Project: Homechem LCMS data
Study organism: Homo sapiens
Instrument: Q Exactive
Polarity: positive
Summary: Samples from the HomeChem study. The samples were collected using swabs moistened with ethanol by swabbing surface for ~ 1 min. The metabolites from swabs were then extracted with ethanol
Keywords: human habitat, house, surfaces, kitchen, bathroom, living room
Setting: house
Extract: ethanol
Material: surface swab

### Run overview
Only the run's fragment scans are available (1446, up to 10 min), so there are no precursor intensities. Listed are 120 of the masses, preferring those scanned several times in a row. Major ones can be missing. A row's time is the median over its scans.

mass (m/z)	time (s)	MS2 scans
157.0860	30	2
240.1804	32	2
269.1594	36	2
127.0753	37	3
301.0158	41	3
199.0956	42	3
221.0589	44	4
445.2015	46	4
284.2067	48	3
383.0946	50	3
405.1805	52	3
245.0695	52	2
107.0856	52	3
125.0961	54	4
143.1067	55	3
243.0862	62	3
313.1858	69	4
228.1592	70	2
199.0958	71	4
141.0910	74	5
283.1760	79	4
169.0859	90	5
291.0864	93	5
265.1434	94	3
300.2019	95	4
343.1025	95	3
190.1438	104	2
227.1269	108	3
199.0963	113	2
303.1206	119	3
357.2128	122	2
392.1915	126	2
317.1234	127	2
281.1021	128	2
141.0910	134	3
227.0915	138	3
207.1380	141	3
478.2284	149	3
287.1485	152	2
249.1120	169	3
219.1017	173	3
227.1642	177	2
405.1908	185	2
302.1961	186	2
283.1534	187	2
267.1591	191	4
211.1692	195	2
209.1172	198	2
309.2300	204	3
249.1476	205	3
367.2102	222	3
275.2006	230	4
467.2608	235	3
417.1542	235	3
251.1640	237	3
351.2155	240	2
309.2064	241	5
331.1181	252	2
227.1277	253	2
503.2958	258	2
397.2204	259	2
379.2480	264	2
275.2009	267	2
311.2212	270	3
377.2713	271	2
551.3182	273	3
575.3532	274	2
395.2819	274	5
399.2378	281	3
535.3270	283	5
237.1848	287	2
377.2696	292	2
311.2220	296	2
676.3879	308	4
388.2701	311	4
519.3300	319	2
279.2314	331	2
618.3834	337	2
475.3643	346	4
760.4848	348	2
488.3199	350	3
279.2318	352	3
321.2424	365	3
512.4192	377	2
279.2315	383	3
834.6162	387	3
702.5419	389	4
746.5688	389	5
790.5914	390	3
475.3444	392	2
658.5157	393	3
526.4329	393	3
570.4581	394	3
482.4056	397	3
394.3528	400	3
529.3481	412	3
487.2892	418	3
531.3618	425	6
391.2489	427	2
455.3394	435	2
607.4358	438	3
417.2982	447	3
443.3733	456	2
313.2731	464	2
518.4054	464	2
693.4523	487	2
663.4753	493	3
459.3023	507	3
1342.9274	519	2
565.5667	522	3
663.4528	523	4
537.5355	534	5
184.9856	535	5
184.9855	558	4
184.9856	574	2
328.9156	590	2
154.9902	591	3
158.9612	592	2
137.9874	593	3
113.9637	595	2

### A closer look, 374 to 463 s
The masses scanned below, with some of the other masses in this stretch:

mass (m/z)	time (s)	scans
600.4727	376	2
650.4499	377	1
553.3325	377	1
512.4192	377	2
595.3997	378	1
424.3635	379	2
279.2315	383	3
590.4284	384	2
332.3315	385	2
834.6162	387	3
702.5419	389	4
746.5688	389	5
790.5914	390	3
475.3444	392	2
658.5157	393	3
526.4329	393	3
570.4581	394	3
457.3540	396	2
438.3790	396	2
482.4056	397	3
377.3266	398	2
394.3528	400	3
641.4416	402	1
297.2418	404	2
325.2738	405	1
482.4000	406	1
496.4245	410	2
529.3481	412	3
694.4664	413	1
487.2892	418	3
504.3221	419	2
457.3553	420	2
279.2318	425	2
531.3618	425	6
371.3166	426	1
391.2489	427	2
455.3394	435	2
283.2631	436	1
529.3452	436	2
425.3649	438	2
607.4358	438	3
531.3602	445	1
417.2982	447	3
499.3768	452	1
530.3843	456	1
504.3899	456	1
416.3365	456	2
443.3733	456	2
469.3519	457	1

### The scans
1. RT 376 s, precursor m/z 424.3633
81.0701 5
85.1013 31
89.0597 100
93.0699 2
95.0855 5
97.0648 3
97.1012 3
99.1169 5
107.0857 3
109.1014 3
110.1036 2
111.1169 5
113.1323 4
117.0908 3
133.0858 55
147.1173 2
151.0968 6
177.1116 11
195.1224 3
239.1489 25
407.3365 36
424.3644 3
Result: Likely Laureth-5, CCCCCCCCCCCCOCCOCCOCCOCCOCCO or a close isomer (C22H46O6, [M+NH4]+). Likely class: Organooxygen compounds.
Peaks:
  81.0701 C6H9+
  85.1013 C6H13+
  95.0855 C7H11+
  99.1169 C7H15+
  111.1169 C8H15+
  113.1323 C8H17+
  151.0968 C6H15O4+
  239.1489 C10H23O6+ (C12H27N lost)
  407.3365 C22H47O6+ (NH3 lost)
  424.3644 C22H50NO6+ precursor

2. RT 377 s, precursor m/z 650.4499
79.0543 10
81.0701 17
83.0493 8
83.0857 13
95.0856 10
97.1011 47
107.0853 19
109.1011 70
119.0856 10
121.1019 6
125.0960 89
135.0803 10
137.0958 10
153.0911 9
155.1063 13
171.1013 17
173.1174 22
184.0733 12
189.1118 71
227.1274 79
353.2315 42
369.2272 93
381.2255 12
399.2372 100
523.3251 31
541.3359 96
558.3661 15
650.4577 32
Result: Small ions: 173.1174 C9H17O3+, 171.1013 C9H15O3+, 155.1063 C9H15O2+, 153.0911 C9H13O2+, 137.0958 C9H13O+, 135.0803 C9H11O+, 125.0960 C8H13O+, 119.0856 C9H11+, 109.1011 C8H13+, 107.0853 C8H11+, 97.1011 C7H13+, 95.0856 C7H11+, 83.0857 C6H11+, 83.0493 C5H7O+, 81.0701 C6H9+, 79.0543 C6H7+. No formula scored well. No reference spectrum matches.

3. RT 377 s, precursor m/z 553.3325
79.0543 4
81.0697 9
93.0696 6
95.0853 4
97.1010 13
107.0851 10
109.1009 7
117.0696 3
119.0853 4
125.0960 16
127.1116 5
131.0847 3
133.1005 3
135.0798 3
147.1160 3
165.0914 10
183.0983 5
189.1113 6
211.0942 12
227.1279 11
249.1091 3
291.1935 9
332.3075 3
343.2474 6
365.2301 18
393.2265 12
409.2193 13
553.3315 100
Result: Ion formula probably C28H50NaO9+.
Peaks:
  79.0543 C6H7+
  81.0697 C6H9+
  93.0696 C7H9+
  95.0853 C7H11+
  97.1010 C7H13+
  107.0851 C8H11+
  109.1009 C8H13+
  117.0696 C9H9+
  119.0853 C9H11+
  125.0960 C8H13O+
  127.1116 C8H15O+
  131.0847 C10H11+
  133.1005 C10H13+
  135.0798 C9H11O+
  147.1160 C11H15+
  165.0914 C10H13O2+
  183.0983 C8H16NaO3+
  189.1113 C9H17O4+
  211.0942 C9H16NaO4+
  227.1279 C12H19O4+
  249.1091 C12H18NaO4+
  291.1935 C16H28NaO3+
  332.3075 C23H40O+•
  343.2474 C19H35O5+
  365.2301 C19H34NaO5+ (C9H16O4 lost)
  409.2193 C20H34NaO7+ (C8H16O2 lost)
  553.3315 C28H50NaO9+ precursor

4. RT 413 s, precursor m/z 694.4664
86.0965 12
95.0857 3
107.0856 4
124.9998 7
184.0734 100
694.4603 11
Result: Lipid PC 27:1;O2 (C35H69NO10P, [M]+); chains and positions are not fixed.
Peaks:
  86.0965 C5H12N+
  107.0856 C8H11+
  124.9998 C2H6O4P+
  184.0734 C5H15NO4P+
  694.4603 C35H69NO10P+ precursor

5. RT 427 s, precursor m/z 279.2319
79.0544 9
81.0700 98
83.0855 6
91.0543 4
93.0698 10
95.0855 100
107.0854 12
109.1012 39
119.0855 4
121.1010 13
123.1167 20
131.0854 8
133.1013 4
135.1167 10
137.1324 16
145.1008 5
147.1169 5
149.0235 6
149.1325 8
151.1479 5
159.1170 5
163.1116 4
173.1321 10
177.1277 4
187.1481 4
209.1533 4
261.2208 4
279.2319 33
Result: FA 18:3, C18H30O2, [M+H]+ (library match). Belongs to fatty acid.
Peaks:
  79.0544 C6H7+
  81.0700 C6H9+ (C12H22O2 lost)
  83.0855 C6H11+ (C12H20O2 lost)
  91.0543 C7H7+ (C11H24O2 lost)
  93.0698 C7H9+ (C11H22O2 lost)
  95.0855 C7H11+ (C11H20O2 lost)
  107.0854 C8H11+ (C10H20O2 lost)
  109.1012 C8H13+ (C10H18O2 lost)
  119.0855 C9H11+ (C9H20O2 lost)
  121.1010 C9H13+ (C9H18O2 lost)
  123.1167 C9H15+ (C9H16O2 lost)
  131.0854 C10H11+
  133.1013 C10H13+ (C8H18O2 lost)
  135.1167 C10H15+ (C8H16O2 lost)
  137.1324 C10H17+ (C8H14O2 lost)
  145.1008 C11H13+
  147.1169 C11H15+ (C7H16O2 lost)
  149.1325 C11H17+ (C7H14O2 lost)
  151.1479 C11H19+ (C7H12O2 lost)
  163.1116 C11H15O+ (C7H16O lost)
  177.1277 C12H17O+ (C6H14O lost)
  209.1533 C13H21O2+ (C5H10 lost)
  261.2208 C18H29O+ (H2O lost)
  279.2319 C18H31O2+ precursor

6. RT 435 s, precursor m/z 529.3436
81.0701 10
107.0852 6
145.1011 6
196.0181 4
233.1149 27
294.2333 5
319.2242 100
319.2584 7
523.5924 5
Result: Small ions: 145.1011 C11H13+, 107.0852 C8H11+, 81.0701 C6H9+. No formula scored well. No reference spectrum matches.

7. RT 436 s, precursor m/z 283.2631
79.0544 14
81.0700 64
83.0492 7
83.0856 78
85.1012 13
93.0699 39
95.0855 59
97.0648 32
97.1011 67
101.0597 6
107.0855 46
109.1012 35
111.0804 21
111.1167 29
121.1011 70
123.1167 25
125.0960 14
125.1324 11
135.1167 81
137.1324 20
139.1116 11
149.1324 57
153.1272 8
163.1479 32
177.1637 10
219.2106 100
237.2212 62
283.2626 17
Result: [M+H]+ of C18H34O2. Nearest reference: FA 18:1; the fit is partial. Belongs to fatty acid.
Peaks:
  79.0544 C6H7+
  81.0700 C6H9+
  83.0856 C6H11+
  85.1012 C6H13+ (C12H22O2 lost)
  93.0699 C7H9+
  95.0855 C7H11+ (C11H24O2 lost)
  97.0648 C6H9O+ (C12H26O lost)
  97.1011 C7H13+ (C11H22O2 lost)
  107.0855 C8H11+
  109.1012 C8H13+ (C10H22O2 lost)
  111.0804 C7H11O+ (C11H24O lost)
  111.1167 C8H15+ (C10H20O2 lost)
  121.1011 C9H13+
  123.1167 C9H15+ (C9H20O2 lost)
  125.0960 C8H13O+ (C10H22O lost)
  135.1167 C10H15+
  137.1324 C10H17+ (C8H18O2 lost)
  139.1116 C9H15O+ (C9H20O lost)
  149.1324 C11H17+
  219.2106 C16H27+
  283.2626 C18H35O2+ precursor

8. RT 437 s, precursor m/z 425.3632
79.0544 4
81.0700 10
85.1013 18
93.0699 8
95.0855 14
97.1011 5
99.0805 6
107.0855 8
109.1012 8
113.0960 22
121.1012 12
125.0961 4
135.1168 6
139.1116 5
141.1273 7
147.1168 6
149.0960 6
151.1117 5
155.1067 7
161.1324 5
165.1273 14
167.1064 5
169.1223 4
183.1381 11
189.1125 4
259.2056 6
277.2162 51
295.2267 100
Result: Precursor ion composition C26H49O4+; no structure assigned.
Peaks:
  79.0544 C6H7+
  81.0700 C6H9+
  85.1013 C6H13+
  93.0699 C7H9+
  95.0855 C7H11+
  97.1011 C7H13+
  99.0805 C6H11O+
  107.0855 C8H11+
  109.1012 C8H13+
  113.0960 C7H13O+
  121.1012 C9H13+
  125.0961 C8H13O+
  135.1168 C10H15+
  139.1116 C9H15O+
  141.1273 C9H17O+
  147.1168 C11H15+
  149.0960 C10H13O+
  151.1117 C10H15O+
  155.1067 C9H15O2+
  161.1324 C12H17+
  165.1273 C11H17O+
  167.1064 C10H15O2+
  183.1381 C11H19O2+
  189.1125 C9H17O4+
  295.2267 C18H31O3+ (C8H18O lost)

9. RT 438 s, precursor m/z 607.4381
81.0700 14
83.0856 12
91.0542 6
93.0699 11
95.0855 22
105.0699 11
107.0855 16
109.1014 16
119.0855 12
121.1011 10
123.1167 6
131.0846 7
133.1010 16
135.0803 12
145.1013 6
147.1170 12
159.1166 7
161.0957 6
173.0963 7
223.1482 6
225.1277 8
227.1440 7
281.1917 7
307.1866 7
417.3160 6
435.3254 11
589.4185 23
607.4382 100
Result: Ion formula probably C39H59O5+. A better scan would help confirm this.
Peaks:
  81.0700 C6H9+
  83.0856 C6H11+
  91.0542 C7H7+
  93.0699 C7H9+
  95.0855 C7H11+
  105.0699 C8H9+
  107.0855 C8H11+
  109.1014 C8H13+
  119.0855 C9H11+
  121.1011 C9H13+
  123.1167 C9H15+
  131.0846 C10H11+
  133.1010 C10H13+
  135.0803 C9H11O+
  145.1013 C11H13+
  147.1170 C11H15+
  159.1166 C12H15+
  161.0957 C11H13O+
  173.0963 C12H13O+
  223.1482 C17H19+
  225.1277 C16H17O+
  227.1440 C16H19O+
  417.3160 C30H41O+ (C9H18O4 lost)
  435.3254 C30H43O2+ (C9H16O3 lost)
  607.4382 C39H59O5+ precursor

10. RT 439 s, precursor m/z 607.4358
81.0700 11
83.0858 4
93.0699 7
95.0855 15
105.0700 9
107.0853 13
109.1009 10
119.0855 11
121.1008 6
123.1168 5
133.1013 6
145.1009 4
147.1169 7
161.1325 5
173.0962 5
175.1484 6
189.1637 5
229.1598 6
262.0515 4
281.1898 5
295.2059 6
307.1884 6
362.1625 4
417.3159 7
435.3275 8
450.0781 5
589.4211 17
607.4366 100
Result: The ion is C39H59O5+. A better scan would help confirm this.
Peaks:
  81.0700 C6H9+
  83.0858 C6H11+
  93.0699 C7H9+
  95.0855 C7H11+
  105.0700 C8H9+
  107.0853 C8H11+
  109.1009 C8H13+
  119.0855 C9H11+
  121.1008 C9H13+
  123.1168 C9H15+
  133.1013 C10H13+
  145.1009 C11H13+
  147.1169 C11H15+
  161.1325 C12H17+
  173.0962 C12H13O+
  175.1484 C13H19+
  189.1637 C14H21+
  281.1898 C20H25O+
  295.2059 C21H27O+
  417.3159 C30H41O+ (C9H18O4 lost)
  607.4366 C39H59O5+ precursor

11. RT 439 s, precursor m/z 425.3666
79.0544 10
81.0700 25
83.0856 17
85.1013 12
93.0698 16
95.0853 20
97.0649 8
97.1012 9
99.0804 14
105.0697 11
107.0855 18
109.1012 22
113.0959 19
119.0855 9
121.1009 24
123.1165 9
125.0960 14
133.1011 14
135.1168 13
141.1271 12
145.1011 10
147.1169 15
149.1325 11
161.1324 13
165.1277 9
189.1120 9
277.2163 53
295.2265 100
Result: Small ions: 165.1277 C11H17O+, 161.1324 C12H17+, 149.1325 C11H17+, 147.1169 C11H15+, 145.1011 C11H13+, 141.1271 C9H17O+, 135.1168 C10H15+, 133.1011 C10H13+, 125.0960 C8H13O+, 123.1165 C9H15+, 121.1009 C9H13+, 119.0855 C9H11+, 113.0959 C7H13O+, 109.1012 C8H13+, 107.0855 C8H11+, 105.0697 C8H9+, 99.0804 C6H11O+, 97.1012 C7H13+, 97.0649 C6H9O+, 95.0853 C7H11+, 93.0698 C7H9+, 85.1013 C6H13+, 83.0856 C6H11+, 81.0700 C6H9+, 79.0544 C6H7+. No formula scored well. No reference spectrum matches.

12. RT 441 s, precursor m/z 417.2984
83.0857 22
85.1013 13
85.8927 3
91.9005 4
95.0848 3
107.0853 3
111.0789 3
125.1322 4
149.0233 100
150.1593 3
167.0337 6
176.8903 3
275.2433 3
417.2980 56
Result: Ion C26H41O4+, likely [M+H]+ of C26H40O4; structure open.
Structure candidates for C26H40O4 [M+H]+, most likely first:
  CCCCCC=CCCOC(=O)c1ccccc1C(=O)OCCCCCCCCC (in silico): 13%
  other: 87%
Peaks:
  83.0857 C6H11+
  85.1013 C6H13+
  149.0233 C8H5O3+
  167.0337 C8H7O4+
  417.2980 C26H41O4+ precursor

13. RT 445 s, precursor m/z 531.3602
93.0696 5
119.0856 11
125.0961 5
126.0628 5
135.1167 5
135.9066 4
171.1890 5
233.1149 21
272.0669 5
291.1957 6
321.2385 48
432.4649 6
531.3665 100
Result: Small ions: 135.1167 C10H15+, 125.0961 C8H13O+, 119.0856 C9H11+, 93.0696 C7H9+. No formula scored well. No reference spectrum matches.

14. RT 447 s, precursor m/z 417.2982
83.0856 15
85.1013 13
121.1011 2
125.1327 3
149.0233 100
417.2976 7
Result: Ion C26H41O4+, likely [M+H]+ of C26H40O4; structure open.
Structure candidates for C26H40O4 [M+H]+, most likely first:
  CCCCCC=CCCOC(=O)c1ccccc1C(=O)OCCCCCCCCC (in silico): 13%
  other: 87%
Peaks:
  83.0856 C6H11+
  85.1013 C6H13+
  149.0233 C8H5O3+
  417.2976 C26H41O4+ precursor

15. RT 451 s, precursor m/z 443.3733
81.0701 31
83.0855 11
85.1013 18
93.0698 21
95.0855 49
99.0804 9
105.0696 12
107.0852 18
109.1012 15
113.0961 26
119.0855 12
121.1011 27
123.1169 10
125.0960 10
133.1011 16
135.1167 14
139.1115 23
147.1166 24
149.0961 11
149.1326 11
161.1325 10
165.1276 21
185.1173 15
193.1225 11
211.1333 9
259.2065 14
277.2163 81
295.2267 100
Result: Formula candidates: C26H51O5+ 0.52. If right, neutral C26H50O5, [M+H]+. Assuming C26H51O5+: fragments: 211.1333 C12H19O3+, 193.1225 C12H17O2+, 185.1173 C10H17O3+, 165.1276 C11H17O+, 161.1325 C12H17+, 149.1326 C11H17+, 149.0961 C10H13O+, 147.1166 C11H15+, 139.1115 C9H15O+, 135.1167 C10H15+, 133.1011 C10H13+, 125.0960 C8H13O+, 123.1169 C9H15+, 121.1011 C9H13+, 119.0855 C9H11+, 113.0961 C7H13O+, 109.1012 C8H13+, 107.0852 C8H11+, 105.0696 C8H9+, 99.0804 C6H11O+, 95.0855 C7H11+, 93.0698 C7H9+, 85.1013 C6H13+, 83.0855 C6H11+, 81.0701 C6H9+. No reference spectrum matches.

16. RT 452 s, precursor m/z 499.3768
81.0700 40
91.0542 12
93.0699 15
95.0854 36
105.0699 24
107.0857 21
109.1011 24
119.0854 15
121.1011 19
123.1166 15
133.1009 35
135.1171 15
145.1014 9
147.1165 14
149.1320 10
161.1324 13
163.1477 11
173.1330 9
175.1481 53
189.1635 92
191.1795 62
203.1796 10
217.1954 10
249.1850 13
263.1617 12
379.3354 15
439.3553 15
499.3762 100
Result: The ion is C32H51O4+. Likely class: Prenol lipids.
Peaks:
  81.0700 C6H9+
  91.0542 C7H7+
  93.0699 C7H9+
  95.0854 C7H11+
  105.0699 C8H9+
  107.0857 C8H11+
  109.1011 C8H13+
  119.0854 C9H11+
  121.1011 C9H13+
  123.1166 C9H15+
  133.1009 C10H13+
  135.1171 C10H15+
  145.1014 C11H13+
  147.1165 C11H15+
  149.1320 C11H17+
  161.1324 C12H17+
  163.1477 C12H19+
  173.1330 C13H17+
  175.1481 C13H19+
  189.1635 C14H21+
  191.1795 C14H23+
  203.1796 C15H23+
  217.1954 C16H25+
  249.1850 C16H25O2+
  379.3354 C28H43+ (C4H8O4 lost)
  439.3553 C30H47O2+ (C2H4O2 lost)
  499.3762 C32H51O4+ precursor

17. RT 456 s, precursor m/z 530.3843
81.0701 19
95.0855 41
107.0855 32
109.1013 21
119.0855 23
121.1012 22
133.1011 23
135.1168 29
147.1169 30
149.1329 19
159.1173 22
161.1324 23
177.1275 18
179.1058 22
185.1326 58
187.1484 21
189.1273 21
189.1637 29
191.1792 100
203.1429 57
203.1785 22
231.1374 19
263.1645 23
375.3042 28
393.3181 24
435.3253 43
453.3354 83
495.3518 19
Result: Ion C32H52NO5+, likely [M+NH4]+ of C32H48O5; structure open.
Peaks:
  81.0701 C6H9+
  95.0855 C7H11+
  107.0855 C8H11+
  109.1013 C8H13+
  119.0855 C9H11+
  121.1012 C9H13+
  133.1011 C10H13+
  135.1168 C10H15+
  147.1169 C11H15+
  149.1329 C11H17+
  159.1173 C12H15+
  161.1324 C12H17+
  177.1275 C12H17O+
  179.1058 C11H15O2+
  185.1326 C14H17+
  187.1484 C14H19+
  189.1273 C13H17O+
  189.1637 C14H21+
  191.1792 C14H23+
  203.1429 C14H19O+
  203.1785 C15H23+
  231.1374 C15H19O2+
  263.1645 C16H23O3+
  435.3253 C30H43O2+
  453.3354 C30H45O3+ (C2H7NO2 lost)

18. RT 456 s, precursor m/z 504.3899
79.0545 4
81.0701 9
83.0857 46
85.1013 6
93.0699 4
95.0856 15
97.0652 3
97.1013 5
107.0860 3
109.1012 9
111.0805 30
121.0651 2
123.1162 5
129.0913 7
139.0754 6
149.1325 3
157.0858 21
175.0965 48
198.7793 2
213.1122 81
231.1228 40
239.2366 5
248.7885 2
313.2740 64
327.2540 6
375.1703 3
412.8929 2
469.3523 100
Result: Ion C27H54NO7+, likely [M+NH4]+ of C27H50O7; structure open. Likely class: Glycerolipids.
Peaks:
  81.0701 C6H9+
  83.0857 C6H11+
  85.1013 C6H13+
  95.0856 C7H11+
  97.1013 C7H13+
  109.1012 C8H13+
  111.0805 C7H11O+
  123.1162 C9H15+
  129.0913 C7H13O2+
  139.0754 C8H11O2+
  157.0858 C8H13O3+
  175.0965 C8H15O4+
  213.1122 C11H17O4+
  231.1228 C11H19O5+
  239.2366 C16H31O+
  313.2740 C19H37O3+ (C8H17NO4 lost)
  327.2540 C19H35O4+ (C8H19NO3 lost)
  469.3523 C27H49O6+ (H2O + NH3 lost)

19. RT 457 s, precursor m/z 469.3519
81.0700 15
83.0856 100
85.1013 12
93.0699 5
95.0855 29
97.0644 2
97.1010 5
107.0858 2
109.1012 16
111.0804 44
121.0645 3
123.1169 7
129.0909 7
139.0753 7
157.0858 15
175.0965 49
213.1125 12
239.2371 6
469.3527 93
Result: Comes out with scan 18, and the two masses fit one molecule, C27H50O7, as [M+NH4]+ there and [M+H-H2O]+ here. The ion is then C27H49O6+.
Peaks:
  81.0700 C6H9+
  83.0856 C6H11+
  85.1013 C6H13+
  93.0699 C7H9+
  95.0855 C7H11+
  97.1010 C7H13+
  109.1012 C8H13+
  111.0804 C7H11O+
  123.1169 C9H15+
  129.0909 C7H13O2+
  139.0753 C8H11O2+
  157.0858 C8H13O3+
  175.0965 C8H15O4+
  213.1125 C11H17O4+
  239.2371 C16H31O+
  469.3527 C27H49O6+ precursor

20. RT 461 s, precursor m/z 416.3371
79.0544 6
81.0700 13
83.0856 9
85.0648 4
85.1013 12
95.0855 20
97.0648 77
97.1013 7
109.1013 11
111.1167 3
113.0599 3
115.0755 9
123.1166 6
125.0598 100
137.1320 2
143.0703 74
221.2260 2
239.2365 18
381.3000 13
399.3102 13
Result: The ion is C23H46NO5+. Likely class: Fatty Acyls.
Peaks:
  79.0544 C6H7+
  81.0700 C6H9+
  83.0856 C6H11+
  85.1013 C6H13+
  95.0855 C7H11+
  97.0648 C6H9O+
  97.1013 C7H13+
  109.1013 C8H13+
  115.0755 C6H11O2+
  123.1166 C9H15+
  125.0598 C7H9O2+
  143.0703 C7H11O3+
  239.2365 C16H31O+ (C7H15NO4 lost)
  381.3000 C23H41O4+ (H2O + NH3 lost)
  399.3102 C23H43O5+ (NH3 lost)

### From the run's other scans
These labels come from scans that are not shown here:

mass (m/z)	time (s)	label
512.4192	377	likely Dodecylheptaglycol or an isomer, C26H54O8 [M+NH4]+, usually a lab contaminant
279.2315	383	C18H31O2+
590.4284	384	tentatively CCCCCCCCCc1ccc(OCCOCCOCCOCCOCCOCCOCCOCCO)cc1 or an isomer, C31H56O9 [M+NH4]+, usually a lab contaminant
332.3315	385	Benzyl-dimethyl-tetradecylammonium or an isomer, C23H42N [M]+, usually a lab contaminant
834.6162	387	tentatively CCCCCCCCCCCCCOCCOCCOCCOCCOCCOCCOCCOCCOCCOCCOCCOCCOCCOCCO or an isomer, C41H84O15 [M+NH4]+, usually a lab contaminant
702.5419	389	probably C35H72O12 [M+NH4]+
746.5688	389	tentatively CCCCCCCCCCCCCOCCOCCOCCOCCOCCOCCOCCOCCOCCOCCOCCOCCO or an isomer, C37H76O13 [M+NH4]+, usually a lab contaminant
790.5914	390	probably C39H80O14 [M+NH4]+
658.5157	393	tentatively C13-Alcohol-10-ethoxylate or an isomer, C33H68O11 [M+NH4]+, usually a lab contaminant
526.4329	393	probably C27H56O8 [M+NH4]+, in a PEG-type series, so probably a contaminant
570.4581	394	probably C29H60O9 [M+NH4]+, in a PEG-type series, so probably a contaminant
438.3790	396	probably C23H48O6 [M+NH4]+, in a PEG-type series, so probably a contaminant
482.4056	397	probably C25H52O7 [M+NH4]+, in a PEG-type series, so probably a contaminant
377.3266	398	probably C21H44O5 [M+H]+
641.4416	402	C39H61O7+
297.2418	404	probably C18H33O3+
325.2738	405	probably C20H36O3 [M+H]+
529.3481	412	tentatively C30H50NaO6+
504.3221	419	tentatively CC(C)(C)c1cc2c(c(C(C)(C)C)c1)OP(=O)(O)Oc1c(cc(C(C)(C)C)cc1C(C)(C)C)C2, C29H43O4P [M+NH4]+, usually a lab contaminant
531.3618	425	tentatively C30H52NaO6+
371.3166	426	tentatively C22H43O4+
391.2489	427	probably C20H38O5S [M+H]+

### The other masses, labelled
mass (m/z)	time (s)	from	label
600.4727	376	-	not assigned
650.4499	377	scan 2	not assigned
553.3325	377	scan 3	tentatively C28H50NaO9+
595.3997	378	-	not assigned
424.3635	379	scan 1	likely Laureth-5 or an isomer, C22H46O6 [M+NH4]+, usually a lab contaminant
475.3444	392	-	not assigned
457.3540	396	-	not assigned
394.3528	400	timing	probably [M+NH4]+ of the molecule that gives 377.3266 (C21H44O5)
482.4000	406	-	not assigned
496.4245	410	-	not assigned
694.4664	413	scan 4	PC 27:1;O2, C35H69NO10P [M]+
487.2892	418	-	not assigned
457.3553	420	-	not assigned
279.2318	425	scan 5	putatively FA 18:3, C18H30O2 [M+H]+
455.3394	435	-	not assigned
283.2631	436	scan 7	tentatively FA 18:1 or an isomer, C18H34O2 [M+H]+
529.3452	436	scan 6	not assigned
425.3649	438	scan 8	C26H49O4+
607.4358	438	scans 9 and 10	tentatively C39H59O5+
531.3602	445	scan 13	not assigned
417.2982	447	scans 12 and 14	probably C26H40O4 [M+H]+
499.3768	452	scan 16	C32H51O4+
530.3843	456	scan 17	probably C32H48O5 [M+NH4]+
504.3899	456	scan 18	probably C27H50O7 [M+NH4]+
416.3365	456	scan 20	C23H46NO5+
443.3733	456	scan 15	not assigned
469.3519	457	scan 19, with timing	probably [M+H-H2O]+ of the molecule that gives 504.3899 (C27H50O7)

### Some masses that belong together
- At 398 s, 2 masses probably come from one molecule, C21H44O5: 377.3266 [M+H]+ and 394.3528 [M+NH4]+.
- At 456 s, 2 masses probably come from one molecule, C27H50O7: 504.3899 [M+NH4]+ and 469.3519 [M+H-H2O]+.